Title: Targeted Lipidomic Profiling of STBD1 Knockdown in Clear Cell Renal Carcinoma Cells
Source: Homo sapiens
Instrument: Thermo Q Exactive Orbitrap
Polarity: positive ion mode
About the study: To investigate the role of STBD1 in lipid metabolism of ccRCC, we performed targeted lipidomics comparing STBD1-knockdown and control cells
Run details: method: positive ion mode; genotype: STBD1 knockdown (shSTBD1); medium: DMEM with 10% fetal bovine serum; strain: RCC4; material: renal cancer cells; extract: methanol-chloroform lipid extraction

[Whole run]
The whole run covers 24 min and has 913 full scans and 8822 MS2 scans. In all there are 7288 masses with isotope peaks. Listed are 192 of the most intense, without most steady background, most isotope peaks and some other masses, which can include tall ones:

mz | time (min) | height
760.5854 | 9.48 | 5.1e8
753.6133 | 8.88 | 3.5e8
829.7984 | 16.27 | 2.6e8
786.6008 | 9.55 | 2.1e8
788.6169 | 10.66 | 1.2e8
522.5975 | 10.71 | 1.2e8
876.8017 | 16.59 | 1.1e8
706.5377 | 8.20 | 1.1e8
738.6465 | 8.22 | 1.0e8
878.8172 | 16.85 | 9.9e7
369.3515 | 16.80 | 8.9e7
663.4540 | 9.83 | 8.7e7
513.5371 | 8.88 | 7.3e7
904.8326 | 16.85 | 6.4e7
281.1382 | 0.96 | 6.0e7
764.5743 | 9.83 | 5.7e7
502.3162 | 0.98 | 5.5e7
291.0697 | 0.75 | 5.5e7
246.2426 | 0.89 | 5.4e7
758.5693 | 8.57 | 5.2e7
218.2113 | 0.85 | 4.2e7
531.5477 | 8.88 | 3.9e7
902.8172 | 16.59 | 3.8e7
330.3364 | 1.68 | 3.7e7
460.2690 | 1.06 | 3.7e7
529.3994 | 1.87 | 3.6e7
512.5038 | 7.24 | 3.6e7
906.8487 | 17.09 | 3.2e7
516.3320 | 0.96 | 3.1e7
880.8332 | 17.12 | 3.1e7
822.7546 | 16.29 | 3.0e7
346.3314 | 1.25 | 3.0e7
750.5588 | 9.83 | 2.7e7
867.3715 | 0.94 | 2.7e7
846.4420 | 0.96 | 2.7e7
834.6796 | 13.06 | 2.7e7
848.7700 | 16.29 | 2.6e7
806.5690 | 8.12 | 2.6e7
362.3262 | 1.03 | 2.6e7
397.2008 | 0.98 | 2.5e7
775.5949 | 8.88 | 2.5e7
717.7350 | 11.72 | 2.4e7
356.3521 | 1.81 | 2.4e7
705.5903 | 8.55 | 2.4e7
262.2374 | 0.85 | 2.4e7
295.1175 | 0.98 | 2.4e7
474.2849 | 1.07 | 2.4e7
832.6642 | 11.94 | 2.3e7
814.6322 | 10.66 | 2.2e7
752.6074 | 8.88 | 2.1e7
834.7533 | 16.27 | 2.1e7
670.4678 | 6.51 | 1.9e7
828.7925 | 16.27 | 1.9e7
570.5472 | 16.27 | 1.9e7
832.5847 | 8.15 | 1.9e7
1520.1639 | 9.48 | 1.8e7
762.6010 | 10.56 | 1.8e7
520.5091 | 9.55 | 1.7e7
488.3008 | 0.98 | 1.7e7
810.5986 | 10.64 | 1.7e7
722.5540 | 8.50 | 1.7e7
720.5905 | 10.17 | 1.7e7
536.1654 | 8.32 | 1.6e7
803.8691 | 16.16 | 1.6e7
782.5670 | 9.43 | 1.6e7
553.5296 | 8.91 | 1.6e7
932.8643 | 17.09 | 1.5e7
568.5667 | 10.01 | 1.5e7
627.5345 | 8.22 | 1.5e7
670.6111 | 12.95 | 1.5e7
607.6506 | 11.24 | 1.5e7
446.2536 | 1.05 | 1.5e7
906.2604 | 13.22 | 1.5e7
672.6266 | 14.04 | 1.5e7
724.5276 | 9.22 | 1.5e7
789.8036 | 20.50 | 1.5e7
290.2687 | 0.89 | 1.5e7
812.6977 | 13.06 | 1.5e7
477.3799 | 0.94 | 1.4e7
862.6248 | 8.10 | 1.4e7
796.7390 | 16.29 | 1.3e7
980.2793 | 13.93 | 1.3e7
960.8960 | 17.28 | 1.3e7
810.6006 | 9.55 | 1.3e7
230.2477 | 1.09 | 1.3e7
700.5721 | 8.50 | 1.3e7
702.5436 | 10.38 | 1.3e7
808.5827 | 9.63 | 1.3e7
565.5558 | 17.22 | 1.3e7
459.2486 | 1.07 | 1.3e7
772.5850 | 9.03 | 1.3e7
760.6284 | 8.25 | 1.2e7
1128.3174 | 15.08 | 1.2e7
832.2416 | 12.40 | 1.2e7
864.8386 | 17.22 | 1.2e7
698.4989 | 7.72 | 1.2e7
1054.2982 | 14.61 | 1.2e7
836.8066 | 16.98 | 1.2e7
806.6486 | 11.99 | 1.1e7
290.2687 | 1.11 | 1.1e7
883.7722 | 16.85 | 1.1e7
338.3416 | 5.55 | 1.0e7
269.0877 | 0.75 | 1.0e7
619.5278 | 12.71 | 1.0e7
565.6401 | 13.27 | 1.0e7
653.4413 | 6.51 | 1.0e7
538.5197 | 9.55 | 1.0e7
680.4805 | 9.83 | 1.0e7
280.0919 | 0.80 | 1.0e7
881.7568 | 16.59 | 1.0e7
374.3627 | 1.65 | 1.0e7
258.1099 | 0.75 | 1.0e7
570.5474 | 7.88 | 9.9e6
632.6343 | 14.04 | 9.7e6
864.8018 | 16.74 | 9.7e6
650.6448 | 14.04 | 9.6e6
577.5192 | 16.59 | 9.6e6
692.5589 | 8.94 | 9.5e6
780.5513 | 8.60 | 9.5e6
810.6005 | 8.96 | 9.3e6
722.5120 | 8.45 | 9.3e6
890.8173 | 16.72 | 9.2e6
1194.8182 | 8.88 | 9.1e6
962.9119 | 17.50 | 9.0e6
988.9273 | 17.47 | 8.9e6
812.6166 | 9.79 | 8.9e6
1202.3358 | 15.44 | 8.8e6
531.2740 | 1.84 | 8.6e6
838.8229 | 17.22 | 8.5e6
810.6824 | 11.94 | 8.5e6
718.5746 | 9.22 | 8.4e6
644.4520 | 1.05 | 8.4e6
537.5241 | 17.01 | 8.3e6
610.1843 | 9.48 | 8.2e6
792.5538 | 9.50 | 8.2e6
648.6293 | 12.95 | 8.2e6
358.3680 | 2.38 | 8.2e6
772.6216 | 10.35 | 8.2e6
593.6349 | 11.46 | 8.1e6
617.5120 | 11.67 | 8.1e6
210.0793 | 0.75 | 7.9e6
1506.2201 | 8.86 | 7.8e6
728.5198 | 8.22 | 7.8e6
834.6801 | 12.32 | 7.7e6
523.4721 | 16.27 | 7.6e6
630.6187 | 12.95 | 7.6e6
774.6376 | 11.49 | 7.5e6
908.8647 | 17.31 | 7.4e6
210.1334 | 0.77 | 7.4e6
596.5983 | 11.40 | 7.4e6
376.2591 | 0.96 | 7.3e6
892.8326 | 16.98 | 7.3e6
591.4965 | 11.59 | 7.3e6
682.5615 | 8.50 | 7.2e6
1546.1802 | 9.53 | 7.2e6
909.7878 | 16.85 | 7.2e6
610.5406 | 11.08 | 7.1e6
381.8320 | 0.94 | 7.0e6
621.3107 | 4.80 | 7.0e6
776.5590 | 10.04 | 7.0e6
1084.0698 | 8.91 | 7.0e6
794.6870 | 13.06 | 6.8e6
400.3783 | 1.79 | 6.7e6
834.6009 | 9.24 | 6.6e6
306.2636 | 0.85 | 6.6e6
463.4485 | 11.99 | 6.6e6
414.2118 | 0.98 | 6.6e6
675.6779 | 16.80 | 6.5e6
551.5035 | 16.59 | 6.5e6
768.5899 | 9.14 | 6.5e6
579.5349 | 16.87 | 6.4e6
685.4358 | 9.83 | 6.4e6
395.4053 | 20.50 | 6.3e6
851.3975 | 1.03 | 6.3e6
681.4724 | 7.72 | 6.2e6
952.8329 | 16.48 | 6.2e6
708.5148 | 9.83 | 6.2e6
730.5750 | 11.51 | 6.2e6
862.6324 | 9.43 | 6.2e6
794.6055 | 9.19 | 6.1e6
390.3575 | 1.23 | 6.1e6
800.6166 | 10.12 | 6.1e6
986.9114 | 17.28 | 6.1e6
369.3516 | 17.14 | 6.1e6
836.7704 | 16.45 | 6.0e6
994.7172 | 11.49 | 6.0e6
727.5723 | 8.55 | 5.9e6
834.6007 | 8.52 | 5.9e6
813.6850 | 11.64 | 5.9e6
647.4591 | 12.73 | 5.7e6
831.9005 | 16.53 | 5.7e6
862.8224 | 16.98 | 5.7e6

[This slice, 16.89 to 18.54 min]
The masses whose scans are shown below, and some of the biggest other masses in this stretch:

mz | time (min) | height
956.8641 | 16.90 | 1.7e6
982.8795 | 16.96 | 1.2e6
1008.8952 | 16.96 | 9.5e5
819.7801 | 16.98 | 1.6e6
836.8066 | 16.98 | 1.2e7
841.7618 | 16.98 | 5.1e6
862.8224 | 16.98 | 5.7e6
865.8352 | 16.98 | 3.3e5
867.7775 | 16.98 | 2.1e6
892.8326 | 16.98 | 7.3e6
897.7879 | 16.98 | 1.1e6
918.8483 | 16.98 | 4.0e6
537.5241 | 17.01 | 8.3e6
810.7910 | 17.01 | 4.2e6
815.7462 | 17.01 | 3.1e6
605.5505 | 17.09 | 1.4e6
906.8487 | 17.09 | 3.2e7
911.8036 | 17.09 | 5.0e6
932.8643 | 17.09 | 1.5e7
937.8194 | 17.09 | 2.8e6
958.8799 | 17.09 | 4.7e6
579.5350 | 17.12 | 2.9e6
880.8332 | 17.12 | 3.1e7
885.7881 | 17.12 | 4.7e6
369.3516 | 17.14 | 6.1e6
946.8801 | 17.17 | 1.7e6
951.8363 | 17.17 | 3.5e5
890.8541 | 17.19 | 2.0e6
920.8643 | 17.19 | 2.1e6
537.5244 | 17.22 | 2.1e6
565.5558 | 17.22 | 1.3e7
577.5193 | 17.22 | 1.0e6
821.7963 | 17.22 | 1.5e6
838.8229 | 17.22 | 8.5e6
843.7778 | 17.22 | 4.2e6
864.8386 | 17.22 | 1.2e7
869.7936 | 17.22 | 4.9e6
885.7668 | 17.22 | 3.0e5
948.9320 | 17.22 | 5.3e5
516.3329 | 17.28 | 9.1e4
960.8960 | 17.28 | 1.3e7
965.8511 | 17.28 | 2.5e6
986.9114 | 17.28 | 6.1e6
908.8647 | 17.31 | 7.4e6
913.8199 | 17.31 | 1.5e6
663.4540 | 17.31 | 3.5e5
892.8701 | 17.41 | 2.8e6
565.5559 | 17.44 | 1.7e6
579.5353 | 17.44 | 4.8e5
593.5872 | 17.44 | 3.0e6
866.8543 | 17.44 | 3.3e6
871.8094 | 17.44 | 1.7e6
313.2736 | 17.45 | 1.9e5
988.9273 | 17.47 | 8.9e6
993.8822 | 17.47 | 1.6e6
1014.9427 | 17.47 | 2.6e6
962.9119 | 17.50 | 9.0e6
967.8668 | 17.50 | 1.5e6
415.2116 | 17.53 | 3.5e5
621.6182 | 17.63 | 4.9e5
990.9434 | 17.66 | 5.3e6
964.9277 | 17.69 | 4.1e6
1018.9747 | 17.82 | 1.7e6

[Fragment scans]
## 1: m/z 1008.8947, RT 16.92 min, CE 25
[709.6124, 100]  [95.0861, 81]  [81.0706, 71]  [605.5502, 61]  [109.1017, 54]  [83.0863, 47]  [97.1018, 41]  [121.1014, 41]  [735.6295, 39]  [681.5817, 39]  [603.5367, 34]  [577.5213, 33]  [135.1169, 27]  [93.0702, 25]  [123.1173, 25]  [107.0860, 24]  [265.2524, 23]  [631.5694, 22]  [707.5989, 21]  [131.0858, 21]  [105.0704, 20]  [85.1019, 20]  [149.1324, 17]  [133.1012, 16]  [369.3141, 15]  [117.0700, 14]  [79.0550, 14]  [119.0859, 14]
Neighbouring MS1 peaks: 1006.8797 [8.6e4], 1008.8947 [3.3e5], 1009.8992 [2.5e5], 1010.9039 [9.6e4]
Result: [M+NH4]+ of TG 62:6, C65H114O6 (rule-based lipid annotation).
Peaks: m/z 707.5989 C47H79O4+; m/z 631.5694 C41H75O4+; m/z 603.5367 C39H71O4+; m/z 577.5213 C37H69O4+; m/z 149.1324 C11H17+; m/z 135.1169 C10H15+; m/z 133.1012 C10H13+; m/z 131.0858 C10H11+; m/z 123.1173 C9H15+; m/z 121.1014 C9H13+; m/z 119.0859 C9H11+; m/z 117.0700 C9H9+; m/z 109.1017 C8H13+; m/z 107.0860 C8H11+; m/z 105.0704 C8H9+; m/z 97.1018 C7H13+; m/z 95.0861 C7H11+; m/z 93.0702 C7H9+; m/z 85.1019 C6H13+; m/z 83.0863 C6H11+; m/z 81.0706 C6H9+; m/z 79.0550 C6H7+

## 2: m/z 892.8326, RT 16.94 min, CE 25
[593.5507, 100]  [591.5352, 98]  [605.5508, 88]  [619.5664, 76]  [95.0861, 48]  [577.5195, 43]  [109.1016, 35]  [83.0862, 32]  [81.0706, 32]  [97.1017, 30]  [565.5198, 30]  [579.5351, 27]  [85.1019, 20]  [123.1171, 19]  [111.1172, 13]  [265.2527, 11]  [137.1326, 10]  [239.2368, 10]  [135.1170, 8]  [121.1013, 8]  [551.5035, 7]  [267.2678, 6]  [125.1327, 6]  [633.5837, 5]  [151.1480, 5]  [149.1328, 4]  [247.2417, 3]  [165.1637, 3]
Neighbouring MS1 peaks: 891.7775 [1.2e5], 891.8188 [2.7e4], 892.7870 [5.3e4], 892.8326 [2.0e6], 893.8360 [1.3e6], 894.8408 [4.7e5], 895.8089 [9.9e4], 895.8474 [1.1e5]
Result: [M+NH4]+ of TG 53:1, C56H106O6 (rule-based lipid annotation).
Peaks: m/z 633.5837 C41H77O4+; m/z 151.1480 C11H19+; m/z 137.1326 C10H17+; m/z 135.1170 C10H15+; m/z 125.1327 C9H17+; m/z 123.1171 C9H15+; m/z 121.1013 C9H13+; m/z 111.1172 C8H15+; m/z 109.1016 C8H13+; m/z 97.1017 C7H13+; m/z 95.0861 C7H11+; m/z 85.1019 C6H13+; m/z 83.0862 C6H11+; m/z 81.0706 C6H9+

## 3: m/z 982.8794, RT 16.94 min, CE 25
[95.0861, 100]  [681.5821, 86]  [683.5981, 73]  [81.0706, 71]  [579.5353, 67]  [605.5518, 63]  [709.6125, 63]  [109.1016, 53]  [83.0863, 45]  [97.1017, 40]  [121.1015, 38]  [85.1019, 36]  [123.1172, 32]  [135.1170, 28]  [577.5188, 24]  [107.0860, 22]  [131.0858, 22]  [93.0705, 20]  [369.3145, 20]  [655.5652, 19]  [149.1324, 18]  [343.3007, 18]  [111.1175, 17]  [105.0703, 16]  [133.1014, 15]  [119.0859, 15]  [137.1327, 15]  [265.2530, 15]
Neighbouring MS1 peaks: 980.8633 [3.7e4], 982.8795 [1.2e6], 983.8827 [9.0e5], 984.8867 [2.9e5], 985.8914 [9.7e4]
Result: [M+NH4]+ of TG 60:5, C63H112O6 (rule-based lipid annotation).
Peaks: m/z 605.5518 C39H73O4+; m/z 343.3007 C24H39O+; m/z 265.2530 C18H33O+; m/z 149.1324 C11H17+; m/z 137.1327 C10H17+; m/z 135.1170 C10H15+; m/z 133.1014 C10H13+; m/z 131.0858 C10H11+; m/z 123.1172 C9H15+; m/z 121.1015 C9H13+; m/z 119.0859 C9H11+; m/z 111.1175 C8H15+; m/z 109.1016 C8H13+; m/z 107.0860 C8H11+; m/z 105.0703 C8H9+; m/z 97.1017 C7H13+; m/z 95.0861 C7H11+; m/z 93.0705 C7H9+; m/z 85.1019 C6H13+; m/z 83.0863 C6H11+; m/z 81.0706 C6H9+

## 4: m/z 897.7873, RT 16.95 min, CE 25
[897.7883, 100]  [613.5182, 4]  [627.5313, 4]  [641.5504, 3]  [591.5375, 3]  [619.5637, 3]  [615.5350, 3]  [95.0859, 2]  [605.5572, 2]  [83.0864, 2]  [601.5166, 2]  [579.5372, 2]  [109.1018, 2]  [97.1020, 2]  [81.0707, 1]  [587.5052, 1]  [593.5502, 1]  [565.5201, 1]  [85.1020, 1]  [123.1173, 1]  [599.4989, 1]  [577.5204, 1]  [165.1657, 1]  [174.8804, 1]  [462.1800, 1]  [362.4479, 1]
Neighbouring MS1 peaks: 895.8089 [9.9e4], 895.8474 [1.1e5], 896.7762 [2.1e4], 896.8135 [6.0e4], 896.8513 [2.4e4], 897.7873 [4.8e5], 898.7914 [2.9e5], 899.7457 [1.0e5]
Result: Comes out with scan 2, and the two masses fit one molecule, C56H106O6, as [M+NH4]+ there and [M+Na]+ here. The ion is then C56H106NaO6+.
Peaks: m/z 897.7883 precursor; m/z 641.5504 C40H74NaO4+; m/z 615.5350 C38H72NaO4+; m/z 613.5182 C38H70NaO4+; m/z 593.5502 C36H74NaO4+; m/z 591.5375 C38H71O4+; m/z 579.5372 C37H71O4+; m/z 123.1173 C9H15+; m/z 109.1018 C8H13+; m/z 97.1020 C7H13+; m/z 95.0859 C7H11+; m/z 85.1020 C6H13+; m/z 83.0864 C6H11+; m/z 81.0707 C6H9+

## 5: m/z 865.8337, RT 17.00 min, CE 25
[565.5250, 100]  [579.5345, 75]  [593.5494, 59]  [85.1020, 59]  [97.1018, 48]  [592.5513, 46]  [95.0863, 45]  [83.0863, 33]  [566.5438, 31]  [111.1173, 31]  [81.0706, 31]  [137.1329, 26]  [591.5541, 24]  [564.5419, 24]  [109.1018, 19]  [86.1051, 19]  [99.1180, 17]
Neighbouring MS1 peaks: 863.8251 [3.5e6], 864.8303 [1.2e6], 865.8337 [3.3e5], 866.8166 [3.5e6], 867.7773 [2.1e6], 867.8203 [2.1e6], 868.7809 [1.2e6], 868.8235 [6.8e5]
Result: Ion formula C54H109N2O5+; adduct and structure open. This ion alone may not settle the call.

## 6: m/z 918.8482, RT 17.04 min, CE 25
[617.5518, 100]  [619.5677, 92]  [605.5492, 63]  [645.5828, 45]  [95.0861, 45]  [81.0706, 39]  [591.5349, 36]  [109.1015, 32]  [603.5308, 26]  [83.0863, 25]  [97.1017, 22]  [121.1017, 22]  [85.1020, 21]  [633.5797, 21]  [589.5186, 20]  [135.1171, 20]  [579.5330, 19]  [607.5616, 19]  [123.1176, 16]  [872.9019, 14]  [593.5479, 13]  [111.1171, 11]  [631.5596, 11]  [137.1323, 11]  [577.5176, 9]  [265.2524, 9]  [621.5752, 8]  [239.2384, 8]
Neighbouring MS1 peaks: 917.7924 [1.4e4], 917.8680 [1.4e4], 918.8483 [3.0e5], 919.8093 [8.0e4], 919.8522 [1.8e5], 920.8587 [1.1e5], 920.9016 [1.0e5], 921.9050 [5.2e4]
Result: Best ion formula, uncertain: C58H112NO6+.
Peaks: m/z 645.5828 C42H77O4+; m/z 619.5677 C40H75O4+; m/z 617.5518 C40H73O4+; m/z 239.2384 C16H31O+; m/z 137.1323 C10H17+; m/z 135.1171 C10H15+; m/z 123.1176 C9H15+; m/z 121.1017 C9H13+; m/z 111.1171 C8H15+; m/z 109.1015 C8H13+; m/z 97.1017 C7H13+; m/z 95.0861 C7H11+; m/z 85.1020 C6H13+; m/z 83.0863 C6H11+; m/z 81.0706 C6H9+

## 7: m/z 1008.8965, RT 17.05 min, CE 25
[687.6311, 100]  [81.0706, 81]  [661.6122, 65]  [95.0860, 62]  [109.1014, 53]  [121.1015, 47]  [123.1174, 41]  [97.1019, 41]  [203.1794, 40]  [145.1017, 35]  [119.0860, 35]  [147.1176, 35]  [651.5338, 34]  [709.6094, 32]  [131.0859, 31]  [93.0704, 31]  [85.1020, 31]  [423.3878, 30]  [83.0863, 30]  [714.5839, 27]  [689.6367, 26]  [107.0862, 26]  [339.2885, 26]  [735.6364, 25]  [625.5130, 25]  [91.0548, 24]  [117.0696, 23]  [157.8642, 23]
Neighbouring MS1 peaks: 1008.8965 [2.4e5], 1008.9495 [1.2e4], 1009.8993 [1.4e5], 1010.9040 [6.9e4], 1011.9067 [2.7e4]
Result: Ion formula C65H118NO6+; adduct and structure open. (p = 0.99). Likely class: Glycerolipids.
Peaks: m/z 714.5839 C45H78O6+•; m/z 687.6311 C45H83O4+; m/z 423.3878 C30H49N+•; m/z 147.1176 C11H15+; m/z 145.1017 C11H13+; m/z 131.0859 C10H11+; m/z 123.1174 C9H15+; m/z 121.1015 C9H13+; m/z 119.0860 C9H11+; m/z 117.0696 C9H9+; m/z 109.1014 C8H13+; m/z 107.0862 C8H11+; m/z 97.1019 C7H13+; m/z 95.0860 C7H11+; m/z 93.0704 C7H9+; m/z 91.0548 C7H7+; m/z 85.1020 C6H13+; m/z 83.0863 C6H11+; m/z 81.0706 C6H9+

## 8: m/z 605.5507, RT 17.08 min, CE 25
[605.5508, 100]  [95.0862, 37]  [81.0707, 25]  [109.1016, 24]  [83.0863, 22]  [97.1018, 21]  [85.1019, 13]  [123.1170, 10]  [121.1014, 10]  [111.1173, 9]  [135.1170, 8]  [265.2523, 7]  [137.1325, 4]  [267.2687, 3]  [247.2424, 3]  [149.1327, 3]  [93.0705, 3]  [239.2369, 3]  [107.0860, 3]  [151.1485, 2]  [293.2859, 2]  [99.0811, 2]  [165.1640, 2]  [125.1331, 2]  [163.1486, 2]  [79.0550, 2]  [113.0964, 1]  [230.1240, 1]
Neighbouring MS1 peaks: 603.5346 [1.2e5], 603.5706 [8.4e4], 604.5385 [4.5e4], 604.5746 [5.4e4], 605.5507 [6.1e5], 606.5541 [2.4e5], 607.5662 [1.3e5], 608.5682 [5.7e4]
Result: Ion formula C39H73O4+; adduct and structure open. (p = 1.00). Likely class: Glycerolipids.
Peaks: m/z 605.5508 precursor; m/z 293.2859 C20H37O+; m/z 267.2687 C18H35O+; m/z 247.2424 C18H31+; m/z 165.1640 C12H21+; m/z 163.1486 C12H19+; m/z 151.1485 C11H19+; m/z 149.1327 C11H17+; m/z 137.1325 C10H17+; m/z 135.1170 C10H15+; m/z 125.1331 C9H17+; m/z 123.1170 C9H15+; m/z 121.1014 C9H13+; m/z 111.1173 C8H15+; m/z 109.1016 C8H13+; m/z 107.0860 C8H11+; m/z 99.0811 C6H11O+; m/z 97.1018 C7H13+; m/z 95.0862 C7H11+; m/z 93.0705 C7H9+; m/z 85.1019 C6H13+; m/z 83.0863 C6H11+; m/z 81.0707 C6H9+; m/z 79.0550 C6H7+

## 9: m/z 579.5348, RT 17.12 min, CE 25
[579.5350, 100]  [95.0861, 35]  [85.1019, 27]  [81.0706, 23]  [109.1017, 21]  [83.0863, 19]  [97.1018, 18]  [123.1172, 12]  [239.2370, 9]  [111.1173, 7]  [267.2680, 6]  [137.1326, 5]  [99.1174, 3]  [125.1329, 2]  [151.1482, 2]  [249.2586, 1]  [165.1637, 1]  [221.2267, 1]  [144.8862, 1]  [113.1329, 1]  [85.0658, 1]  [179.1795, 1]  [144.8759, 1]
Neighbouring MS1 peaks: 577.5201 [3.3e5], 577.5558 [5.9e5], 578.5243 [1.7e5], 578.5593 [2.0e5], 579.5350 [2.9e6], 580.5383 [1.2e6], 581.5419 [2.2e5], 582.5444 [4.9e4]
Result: Ion formula C37H71O4+; adduct and structure open. (p = 0.99). Likely class: Glycerolipids.
Peaks: m/z 579.5350 precursor; m/z 249.2586 C18H33+; m/z 151.1482 C11H19+; m/z 137.1326 C10H17+; m/z 125.1329 C9H17+; m/z 123.1172 C9H15+; m/z 111.1173 C8H15+; m/z 109.1017 C8H13+; m/z 99.1174 C7H15+; m/z 97.1018 C7H13+; m/z 95.0861 C7H11+; m/z 85.1019 C6H13+; m/z 83.0863 C6H11+; m/z 81.0706 C6H9+

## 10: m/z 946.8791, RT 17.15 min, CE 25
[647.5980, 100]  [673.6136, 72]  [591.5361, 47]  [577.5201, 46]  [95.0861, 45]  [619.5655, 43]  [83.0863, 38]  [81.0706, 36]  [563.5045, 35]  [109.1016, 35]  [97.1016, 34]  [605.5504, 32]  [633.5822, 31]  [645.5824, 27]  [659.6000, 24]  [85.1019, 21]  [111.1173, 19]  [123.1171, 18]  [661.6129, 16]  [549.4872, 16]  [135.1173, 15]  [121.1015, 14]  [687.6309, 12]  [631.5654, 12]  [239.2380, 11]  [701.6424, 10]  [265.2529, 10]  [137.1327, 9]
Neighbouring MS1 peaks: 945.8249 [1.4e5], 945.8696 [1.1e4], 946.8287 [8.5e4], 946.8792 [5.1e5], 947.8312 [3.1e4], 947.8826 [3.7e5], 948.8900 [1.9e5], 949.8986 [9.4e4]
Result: triacylglycerol; TG 57:2; C60H112O6; [M+NH4]+. Sum composition; the individual chains are not resolved.
Peaks: m/z 687.6309 C45H83O4+; m/z 659.6000 C43H79O4+; m/z 591.5361 C38H71O4+; m/z 577.5201 C37H69O4+; m/z 563.5045 C36H67O4+; m/z 239.2380 C16H31O+; m/z 137.1327 C10H17+; m/z 135.1173 C10H15+; m/z 123.1171 C9H15+; m/z 121.1015 C9H13+; m/z 111.1173 C8H15+; m/z 109.1016 C8H13+; m/z 97.1016 C7H13+; m/z 95.0861 C7H11+; m/z 85.1019 C6H13+; m/z 83.0863 C6H11+; m/z 81.0706 C6H9+

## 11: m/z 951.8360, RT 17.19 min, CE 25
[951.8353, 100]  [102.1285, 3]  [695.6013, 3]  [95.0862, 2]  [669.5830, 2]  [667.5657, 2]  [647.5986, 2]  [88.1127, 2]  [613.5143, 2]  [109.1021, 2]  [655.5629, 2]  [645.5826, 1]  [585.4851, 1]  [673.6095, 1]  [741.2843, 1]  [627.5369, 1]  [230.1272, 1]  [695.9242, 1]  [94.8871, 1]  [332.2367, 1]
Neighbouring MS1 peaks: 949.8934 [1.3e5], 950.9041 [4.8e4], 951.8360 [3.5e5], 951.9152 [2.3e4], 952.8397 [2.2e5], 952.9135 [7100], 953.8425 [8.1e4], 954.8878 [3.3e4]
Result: Comes out with scan 10, and together they fit one molecule, C60H112O6, as [M+NH4]+ there and [M+Na]+ here. The ion is then C60H112NaO6+.

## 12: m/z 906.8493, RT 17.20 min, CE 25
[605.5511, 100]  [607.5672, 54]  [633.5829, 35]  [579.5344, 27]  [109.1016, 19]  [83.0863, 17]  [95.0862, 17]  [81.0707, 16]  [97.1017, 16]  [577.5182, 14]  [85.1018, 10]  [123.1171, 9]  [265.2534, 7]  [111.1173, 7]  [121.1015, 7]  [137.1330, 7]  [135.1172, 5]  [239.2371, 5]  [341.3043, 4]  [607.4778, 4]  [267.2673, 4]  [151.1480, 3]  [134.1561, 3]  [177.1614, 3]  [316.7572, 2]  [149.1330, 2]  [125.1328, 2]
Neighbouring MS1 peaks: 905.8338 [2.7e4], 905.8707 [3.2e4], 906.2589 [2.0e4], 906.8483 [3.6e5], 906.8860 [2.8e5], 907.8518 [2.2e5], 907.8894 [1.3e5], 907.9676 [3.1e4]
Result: Level 3: TG 54:1 | C57H108O6 | [M+NH4]+.
Peaks: m/z 633.5829 C41H77O4+; m/z 607.5672 C39H75O4+; m/z 265.2534 C18H33O+; m/z 239.2371 C16H31O+; m/z 137.1330 C10H17+; m/z 135.1172 C10H15+; m/z 123.1171 C9H15+; m/z 121.1015 C9H13+; m/z 111.1173 C8H15+; m/z 109.1016 C8H13+; m/z 97.1017 C7H13+; m/z 95.0862 C7H11+; m/z 85.1018 C6H13+; m/z 83.0863 C6H11+; m/z 81.0707 C6H9+

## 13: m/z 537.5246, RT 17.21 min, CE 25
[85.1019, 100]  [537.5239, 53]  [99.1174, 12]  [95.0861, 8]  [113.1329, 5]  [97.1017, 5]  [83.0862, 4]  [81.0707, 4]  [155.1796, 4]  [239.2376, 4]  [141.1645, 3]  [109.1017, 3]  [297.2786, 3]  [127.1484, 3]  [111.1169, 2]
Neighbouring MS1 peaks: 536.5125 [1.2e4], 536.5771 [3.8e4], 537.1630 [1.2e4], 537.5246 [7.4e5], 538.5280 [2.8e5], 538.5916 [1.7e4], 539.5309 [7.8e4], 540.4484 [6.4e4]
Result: Level 4: C35H69O3+.
Peaks: m/z 537.5239 precursor; m/z 113.1329 C8H17+; m/z 99.1174 C7H15+; m/z 97.1017 C7H13+; m/z 95.0861 C7H11+; m/z 85.1019 C6H13+; m/z 83.0862 C6H11+; m/z 81.0707 C6H9+

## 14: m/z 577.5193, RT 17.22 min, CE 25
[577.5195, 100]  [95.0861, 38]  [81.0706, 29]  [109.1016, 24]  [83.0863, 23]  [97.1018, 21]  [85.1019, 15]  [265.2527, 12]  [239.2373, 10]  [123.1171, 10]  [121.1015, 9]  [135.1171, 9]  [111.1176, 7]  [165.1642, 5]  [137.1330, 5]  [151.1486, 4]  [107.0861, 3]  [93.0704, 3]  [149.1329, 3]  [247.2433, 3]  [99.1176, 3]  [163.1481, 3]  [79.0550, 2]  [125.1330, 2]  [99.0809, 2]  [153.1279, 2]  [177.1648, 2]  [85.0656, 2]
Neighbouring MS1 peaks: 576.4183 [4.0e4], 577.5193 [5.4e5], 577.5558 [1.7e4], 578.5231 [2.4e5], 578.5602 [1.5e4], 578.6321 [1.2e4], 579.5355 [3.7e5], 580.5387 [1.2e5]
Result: Ion formula C37H69O4+; adduct and structure open. (p = 1.00). Likely class: Glycerolipids.
Peaks: m/z 577.5195 precursor; m/z 247.2433 C18H31+; m/z 239.2373 C16H31O+; m/z 177.1648 C13H21+; m/z 165.1642 C12H21+; m/z 163.1481 C12H19+; m/z 153.1279 C10H17O+; m/z 151.1486 C11H19+; m/z 149.1329 C11H17+; m/z 137.1330 C10H17+; m/z 135.1171 C10H15+; m/z 125.1330 C9H17+; m/z 123.1171 C9H15+; m/z 121.1015 C9H13+; m/z 111.1176 C8H15+; m/z 109.1016 C8H13+; m/z 107.0861 C8H11+; m/z 99.1176 C7H15+; m/z 99.0809 C6H11O+; m/z 97.1018 C7H13+; m/z 95.0861 C7H11+; m/z 93.0704 C7H9+; m/z 85.1019 C6H13+; m/z 85.0656 C5H9O+; m/z 83.0863 C6H11+; m/z 81.0706 C6H9+; m/z 79.0550 C6H7+

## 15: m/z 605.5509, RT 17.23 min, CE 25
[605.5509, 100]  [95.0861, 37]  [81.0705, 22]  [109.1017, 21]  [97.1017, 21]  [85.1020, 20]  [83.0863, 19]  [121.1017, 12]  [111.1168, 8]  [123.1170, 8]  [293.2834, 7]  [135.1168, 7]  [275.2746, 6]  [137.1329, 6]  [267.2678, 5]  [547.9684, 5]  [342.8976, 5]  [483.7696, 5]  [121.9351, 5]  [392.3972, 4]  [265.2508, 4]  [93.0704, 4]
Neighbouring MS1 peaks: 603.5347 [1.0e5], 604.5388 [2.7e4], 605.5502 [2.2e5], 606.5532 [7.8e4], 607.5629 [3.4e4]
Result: Ion formula C39H73O4+; adduct and structure open. (p = 1.00). Likely class: Glycerolipids.
Peaks: m/z 605.5509 precursor; m/z 275.2746 C20H35+; m/z 137.1329 C10H17+; m/z 135.1168 C10H15+; m/z 123.1170 C9H15+; m/z 121.1017 C9H13+; m/z 111.1168 C8H15+; m/z 109.1017 C8H13+; m/z 97.1017 C7H13+; m/z 95.0861 C7H11+; m/z 93.0704 C7H9+; m/z 85.1020 C6H13+; m/z 83.0863 C6H11+; m/z 81.0705 C6H9+

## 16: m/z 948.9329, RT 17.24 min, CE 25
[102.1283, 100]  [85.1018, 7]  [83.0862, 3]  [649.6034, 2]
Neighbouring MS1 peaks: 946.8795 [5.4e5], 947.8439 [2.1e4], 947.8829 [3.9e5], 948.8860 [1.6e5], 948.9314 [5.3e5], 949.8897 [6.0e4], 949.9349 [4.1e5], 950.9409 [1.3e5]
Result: Small ions: 102.1283 C6H16N+, 85.1018 C6H13+. No formula scored well. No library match.

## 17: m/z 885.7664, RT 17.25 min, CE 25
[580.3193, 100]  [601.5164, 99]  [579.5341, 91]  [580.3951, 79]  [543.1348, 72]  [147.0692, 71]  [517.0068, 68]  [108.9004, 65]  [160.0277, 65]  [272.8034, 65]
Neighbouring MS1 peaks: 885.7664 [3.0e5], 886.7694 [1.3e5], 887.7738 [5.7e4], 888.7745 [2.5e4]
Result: Best ion formula, uncertain: C55H106KO5+. This ion alone may not settle the call.

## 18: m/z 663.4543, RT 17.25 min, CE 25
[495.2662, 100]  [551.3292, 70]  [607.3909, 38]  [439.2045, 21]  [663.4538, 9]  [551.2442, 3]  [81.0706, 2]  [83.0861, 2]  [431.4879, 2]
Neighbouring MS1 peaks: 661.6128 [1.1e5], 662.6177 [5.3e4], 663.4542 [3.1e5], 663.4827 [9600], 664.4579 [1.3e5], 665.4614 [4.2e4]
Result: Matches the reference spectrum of Tris(2,4-di-tert-butylphenyl)phosphate. Formula C42H63O4P, ion [M+H]+, structure CC(C)(C)c1ccc(OP(=O)(Oc2ccc(C(C)(C)C)cc2C(C)(C)C)Oc2ccc(C(C)(C)C)cc2C(C)(C)C)c(C(C)(C)C)c1. Compound class: Organic acids and derivatives > Organic phosphoric acids and derivatives.
Peaks: m/z 663.4538 precursor; m/z 551.3292 C34H48O4P+; m/z 439.2045 C26H32O4P+

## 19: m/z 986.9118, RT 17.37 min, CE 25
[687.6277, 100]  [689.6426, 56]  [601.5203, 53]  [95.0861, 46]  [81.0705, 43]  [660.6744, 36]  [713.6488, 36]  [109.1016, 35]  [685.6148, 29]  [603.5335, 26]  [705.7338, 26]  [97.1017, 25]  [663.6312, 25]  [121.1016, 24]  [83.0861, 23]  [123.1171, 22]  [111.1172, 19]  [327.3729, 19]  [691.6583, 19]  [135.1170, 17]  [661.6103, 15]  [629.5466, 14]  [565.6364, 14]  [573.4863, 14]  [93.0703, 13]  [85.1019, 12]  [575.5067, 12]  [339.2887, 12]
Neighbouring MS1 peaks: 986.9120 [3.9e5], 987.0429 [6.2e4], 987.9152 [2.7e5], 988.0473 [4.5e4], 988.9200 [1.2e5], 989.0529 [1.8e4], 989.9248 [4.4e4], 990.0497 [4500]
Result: Level 3: TG 60:3 | C63H116O6 | [M+NH4]+. Sum composition; the individual chains are not resolved.
Peaks: m/z 713.6488 C47H85O4+; m/z 685.6148 C45H81O4+; m/z 663.6312 C43H83O4+; m/z 601.5203 C39H69O4+; m/z 575.5067 C37H67O4+; m/z 135.1170 C10H15+; m/z 123.1171 C9H15+; m/z 121.1016 C9H13+; m/z 111.1172 C8H15+; m/z 109.1016 C8H13+; m/z 97.1017 C7H13+; m/z 95.0861 C7H11+; m/z 93.0703 C7H9+; m/z 85.1019 C6H13+; m/z 83.0861 C6H11+; m/z 81.0705 C6H9+

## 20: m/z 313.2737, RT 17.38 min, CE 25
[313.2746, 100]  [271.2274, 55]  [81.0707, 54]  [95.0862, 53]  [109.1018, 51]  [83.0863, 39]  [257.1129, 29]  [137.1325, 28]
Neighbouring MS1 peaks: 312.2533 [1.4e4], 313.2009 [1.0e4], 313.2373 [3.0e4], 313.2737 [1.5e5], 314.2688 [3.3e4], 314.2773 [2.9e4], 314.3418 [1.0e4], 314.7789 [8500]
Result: Ion formula C19H37O3+; adduct and structure open. Possibly formed in the source. (p = 1.00).
Peaks: m/z 313.2746 precursor; m/z 271.2274 C16H31O3+; m/z 137.1325 C10H17+; m/z 109.1018 C8H13+; m/z 95.0862 C7H11+; m/z 83.0863 C6H11+; m/z 81.0707 C6H9+

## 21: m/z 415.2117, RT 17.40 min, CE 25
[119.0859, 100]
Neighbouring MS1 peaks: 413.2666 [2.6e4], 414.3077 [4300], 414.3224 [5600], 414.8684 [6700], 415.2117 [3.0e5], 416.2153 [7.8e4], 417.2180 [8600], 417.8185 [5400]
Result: Ion formula C24H31O6+; adduct and structure open. (p = 0.98).
Candidates, with the chance of each: Schizandrin, COc1cc2c(c(OC)c1OC)-c1c(cc(OC)c(OC)c1OC)CC(C)(O)C(C)C2 as [M+H-H2O]+ 0.30; CCc1ccc(C2OC3COC(c4ccc(CC)cc4)OC3C(C(O)CO)O2)cc1 as [M+H]+ 0.04; Dimethyldibenzylidene sorbitol, Cc1ccc(C2OC3COC(c4ccc(C)c(C)c4)OC3C(C(O)CO)O2)cc1C as [M+H]+ 0.04; not listed 0.62
Peaks: m/z 119.0859 C9H11+

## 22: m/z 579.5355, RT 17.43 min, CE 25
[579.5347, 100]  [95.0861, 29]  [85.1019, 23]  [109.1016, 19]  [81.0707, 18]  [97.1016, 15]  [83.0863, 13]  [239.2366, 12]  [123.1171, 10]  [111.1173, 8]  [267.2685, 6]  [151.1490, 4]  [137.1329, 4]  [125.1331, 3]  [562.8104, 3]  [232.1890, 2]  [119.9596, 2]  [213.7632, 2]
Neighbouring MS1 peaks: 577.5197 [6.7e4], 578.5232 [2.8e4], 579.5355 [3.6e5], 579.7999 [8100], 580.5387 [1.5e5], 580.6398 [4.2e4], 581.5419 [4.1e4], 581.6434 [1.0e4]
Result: Ion formula C37H71O4+; adduct and structure open. (p = 0.99). Likely class: Glycerolipids.
Peaks: m/z 579.5347 precursor; m/z 151.1490 C11H19+; m/z 137.1329 C10H17+; m/z 125.1331 C9H17+; m/z 123.1171 C9H15+; m/z 111.1173 C8H15+; m/z 109.1016 C8H13+; m/z 97.1016 C7H13+; m/z 95.0861 C7H11+; m/z 85.1019 C6H13+; m/z 83.0863 C6H11+; m/z 81.0707 C6H9+

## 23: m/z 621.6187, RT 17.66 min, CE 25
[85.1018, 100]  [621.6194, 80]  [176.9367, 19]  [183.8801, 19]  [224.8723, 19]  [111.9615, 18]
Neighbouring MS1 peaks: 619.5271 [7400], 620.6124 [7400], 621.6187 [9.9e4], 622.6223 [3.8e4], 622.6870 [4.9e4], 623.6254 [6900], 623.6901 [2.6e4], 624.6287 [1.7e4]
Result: Small ions: 85.1018 C6H13+. Tentative formulas, best first: C41H81O3+, score 0.54. If right, neutral C41H80O3, [M+H]+. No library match.

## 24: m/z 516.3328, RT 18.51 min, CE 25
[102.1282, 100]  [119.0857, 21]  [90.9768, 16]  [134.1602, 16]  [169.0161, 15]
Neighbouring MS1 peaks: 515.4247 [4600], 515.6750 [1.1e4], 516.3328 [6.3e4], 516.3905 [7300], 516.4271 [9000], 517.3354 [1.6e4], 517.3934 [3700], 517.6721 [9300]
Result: Tentative formulas, best first: C30H46NO6+, score 0.57. Assuming C30H46NO6+: assigned product ions: 119.0857 C9H11+, 102.1282 C6H16N+. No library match.

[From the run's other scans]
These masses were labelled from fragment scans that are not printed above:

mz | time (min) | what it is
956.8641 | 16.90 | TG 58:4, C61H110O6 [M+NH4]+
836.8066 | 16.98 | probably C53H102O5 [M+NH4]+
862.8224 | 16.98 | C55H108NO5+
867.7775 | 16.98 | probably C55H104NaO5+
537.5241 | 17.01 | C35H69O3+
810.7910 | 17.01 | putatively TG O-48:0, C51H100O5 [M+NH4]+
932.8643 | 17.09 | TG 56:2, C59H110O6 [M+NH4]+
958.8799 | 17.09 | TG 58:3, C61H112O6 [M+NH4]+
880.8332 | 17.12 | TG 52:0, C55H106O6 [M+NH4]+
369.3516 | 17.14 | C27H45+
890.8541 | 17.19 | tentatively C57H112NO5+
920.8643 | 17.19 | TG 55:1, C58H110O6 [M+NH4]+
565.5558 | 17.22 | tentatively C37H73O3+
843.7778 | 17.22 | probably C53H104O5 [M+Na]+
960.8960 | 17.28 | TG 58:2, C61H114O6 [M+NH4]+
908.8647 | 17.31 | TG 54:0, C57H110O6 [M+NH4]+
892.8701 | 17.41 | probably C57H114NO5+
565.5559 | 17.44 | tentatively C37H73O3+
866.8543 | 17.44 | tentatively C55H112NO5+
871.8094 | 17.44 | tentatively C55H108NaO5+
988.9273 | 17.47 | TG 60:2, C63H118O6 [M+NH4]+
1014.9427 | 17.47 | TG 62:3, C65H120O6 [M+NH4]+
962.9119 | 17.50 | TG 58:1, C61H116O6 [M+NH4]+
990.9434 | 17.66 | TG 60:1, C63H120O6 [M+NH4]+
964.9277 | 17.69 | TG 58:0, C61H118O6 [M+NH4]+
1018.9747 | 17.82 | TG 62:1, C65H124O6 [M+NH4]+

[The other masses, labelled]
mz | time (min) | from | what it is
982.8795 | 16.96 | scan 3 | TG 60:5, C63H112O6 [M+NH4]+
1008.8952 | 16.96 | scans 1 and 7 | TG 62:6, C65H114O6 [M+NH4]+
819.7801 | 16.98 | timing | probably [M+H]+ of the molecule that gives 836.8066 (C53H102O5)
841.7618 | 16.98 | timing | probably [M+Na]+ of the molecule that gives 836.8066 (C53H102O5)
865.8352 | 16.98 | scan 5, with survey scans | probably an isotope peak of 862.8224, and not the ion that its scan alone suggests
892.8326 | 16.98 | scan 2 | TG 53:1, C56H106O6 [M+NH4]+
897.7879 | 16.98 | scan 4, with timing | probably [M+Na]+ of the molecule that gives 892.8326 (TG 53:1)
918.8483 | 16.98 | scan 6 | tentatively C58H112NO6+
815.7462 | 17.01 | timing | probably [M+Na]+ of the molecule that gives 810.7910 (putatively TG O-48:0)
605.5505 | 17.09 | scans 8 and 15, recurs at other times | C39H73O4+ (perhaps background, or a peak's tail)
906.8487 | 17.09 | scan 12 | TG 54:1, C57H108O6 [M+NH4]+
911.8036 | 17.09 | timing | probably [M+Na]+ of the molecule that gives 906.8487 (TG 54:1)
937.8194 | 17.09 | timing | probably [M+Na]+ of the molecule that gives 932.8643 (TG 56:2)
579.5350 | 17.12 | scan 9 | C37H71O4+
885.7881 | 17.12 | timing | probably [M+Na]+ of the molecule that gives 880.8332 (TG 52:0)
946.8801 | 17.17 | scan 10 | TG 57:2, C60H112O6 [M+NH4]+
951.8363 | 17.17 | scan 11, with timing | probably [M+Na]+ of the molecule that gives 946.8801 (TG 57:2)
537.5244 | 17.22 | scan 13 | C35H69O3+
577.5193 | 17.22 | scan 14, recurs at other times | C37H69O4+ (perhaps background, or a peak's tail)
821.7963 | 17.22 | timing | probably [M+H]+ of the molecule that gives 843.7778 (C53H104O5)
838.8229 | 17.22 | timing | probably [M+NH4]+ of the molecule that gives 843.7778 (C53H104O5)
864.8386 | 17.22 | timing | probably [M+NH4]+ of the molecule that gives 885.7668 (tentatively C55H106O5)
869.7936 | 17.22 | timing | probably [M+Na]+ of the molecule that gives 885.7668 (tentatively C55H106O5)
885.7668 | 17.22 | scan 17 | tentatively C55H106KO5+, which with 869.7936 and 864.8386 fits [M+K]+ of C55H106O5
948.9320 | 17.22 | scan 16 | unassigned
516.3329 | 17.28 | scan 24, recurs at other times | unassigned (perhaps background, or a peak's tail)
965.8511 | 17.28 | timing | probably [M+Na]+ of the molecule that gives 960.8960 (TG 58:2)
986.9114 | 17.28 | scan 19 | TG 60:3, C63H116O6 [M+NH4]+
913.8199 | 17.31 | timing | probably [M+Na]+ of the molecule that gives 908.8647 (TG 54:0)
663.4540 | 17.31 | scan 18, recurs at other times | putatively Tris(2,4-di-tert-butylphenyl)phosphate, C42H63O4P [M+H]+, usually a lab contaminant (perhaps background, or a peak's tail)
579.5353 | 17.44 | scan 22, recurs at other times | C37H71O4+ (perhaps background, or a peak's tail)
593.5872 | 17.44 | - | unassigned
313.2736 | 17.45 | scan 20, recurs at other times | C19H37O3+ (perhaps background, or a peak's tail)
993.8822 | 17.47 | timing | probably [M+Na]+ of the molecule that gives 988.9273 (TG 60:2)
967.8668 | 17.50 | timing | probably [M+Na]+ of the molecule that gives 962.9119 (TG 58:1)
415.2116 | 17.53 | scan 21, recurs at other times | C24H31O6+ (perhaps background, or a peak's tail)
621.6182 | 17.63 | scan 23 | unassigned

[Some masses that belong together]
- At 16.98 min, 2 masses probably come from one molecule, TG 53:1 (C56H106O6): 892.8326 [M+NH4]+ and 897.7879 [M+Na]+.
- At 16.98 min, 3 masses probably come from one molecule, C53H102O5: 836.8066 [M+NH4]+, 819.7801 [M+H]+ and 841.7618 [M+Na]+.
- At 17.01 min, 2 masses probably come from one molecule, putatively TG O-48:0 (C51H100O5): 810.7910 [M+NH4]+ and 815.7462 [M+Na]+.
- At 17.09 min, 2 masses probably come from one molecule, TG 54:1 (C57H108O6): 906.8487 [M+NH4]+ and 911.8036 [M+Na]+.
- At 17.09 min, 2 masses probably come from one molecule, TG 56:2 (C59H110O6): 932.8643 [M+NH4]+ and 937.8194 [M+Na]+.
- At 17.12 min, 2 masses probably come from one molecule, TG 52:0 (C55H106O6): 880.8332 [M+NH4]+ and 885.7881 [M+Na]+.
- At 17.17 min, 2 masses probably come from one molecule, TG 57:2 (C60H112O6): 946.8801 [M+NH4]+ and 951.8363 [M+Na]+.
- At 17.22 min, 3 masses probably come from one molecule, C53H104O5: 843.7778 [M+Na]+, 821.7963 [M+H]+ and 838.8229 [M+NH4]+.
- At 17.22 min, 3 masses probably come from one molecule, C55H106O5: 885.7668 [M+K]+, 869.7936 [M+Na]+ and 864.8386 [M+NH4]+.
- At 17.28 min, 2 masses probably come from one molecule, TG 58:2 (C61H114O6): 960.8960 [M+NH4]+ and 965.8511 [M+Na]+.
- At 17.31 min, 2 masses probably come from one molecule, TG 54:0 (C57H110O6): 908.8647 [M+NH4]+ and 913.8199 [M+Na]+.
- At 17.47 min, 2 masses probably come from one molecule, TG 60:2 (C63H118O6): 988.9273 [M+NH4]+ and 993.8822 [M+Na]+.
- At 17.50 min, 2 masses probably come from one molecule, TG 58:1 (C61H116O6): 962.9119 [M+NH4]+ and 967.8668 [M+Na]+.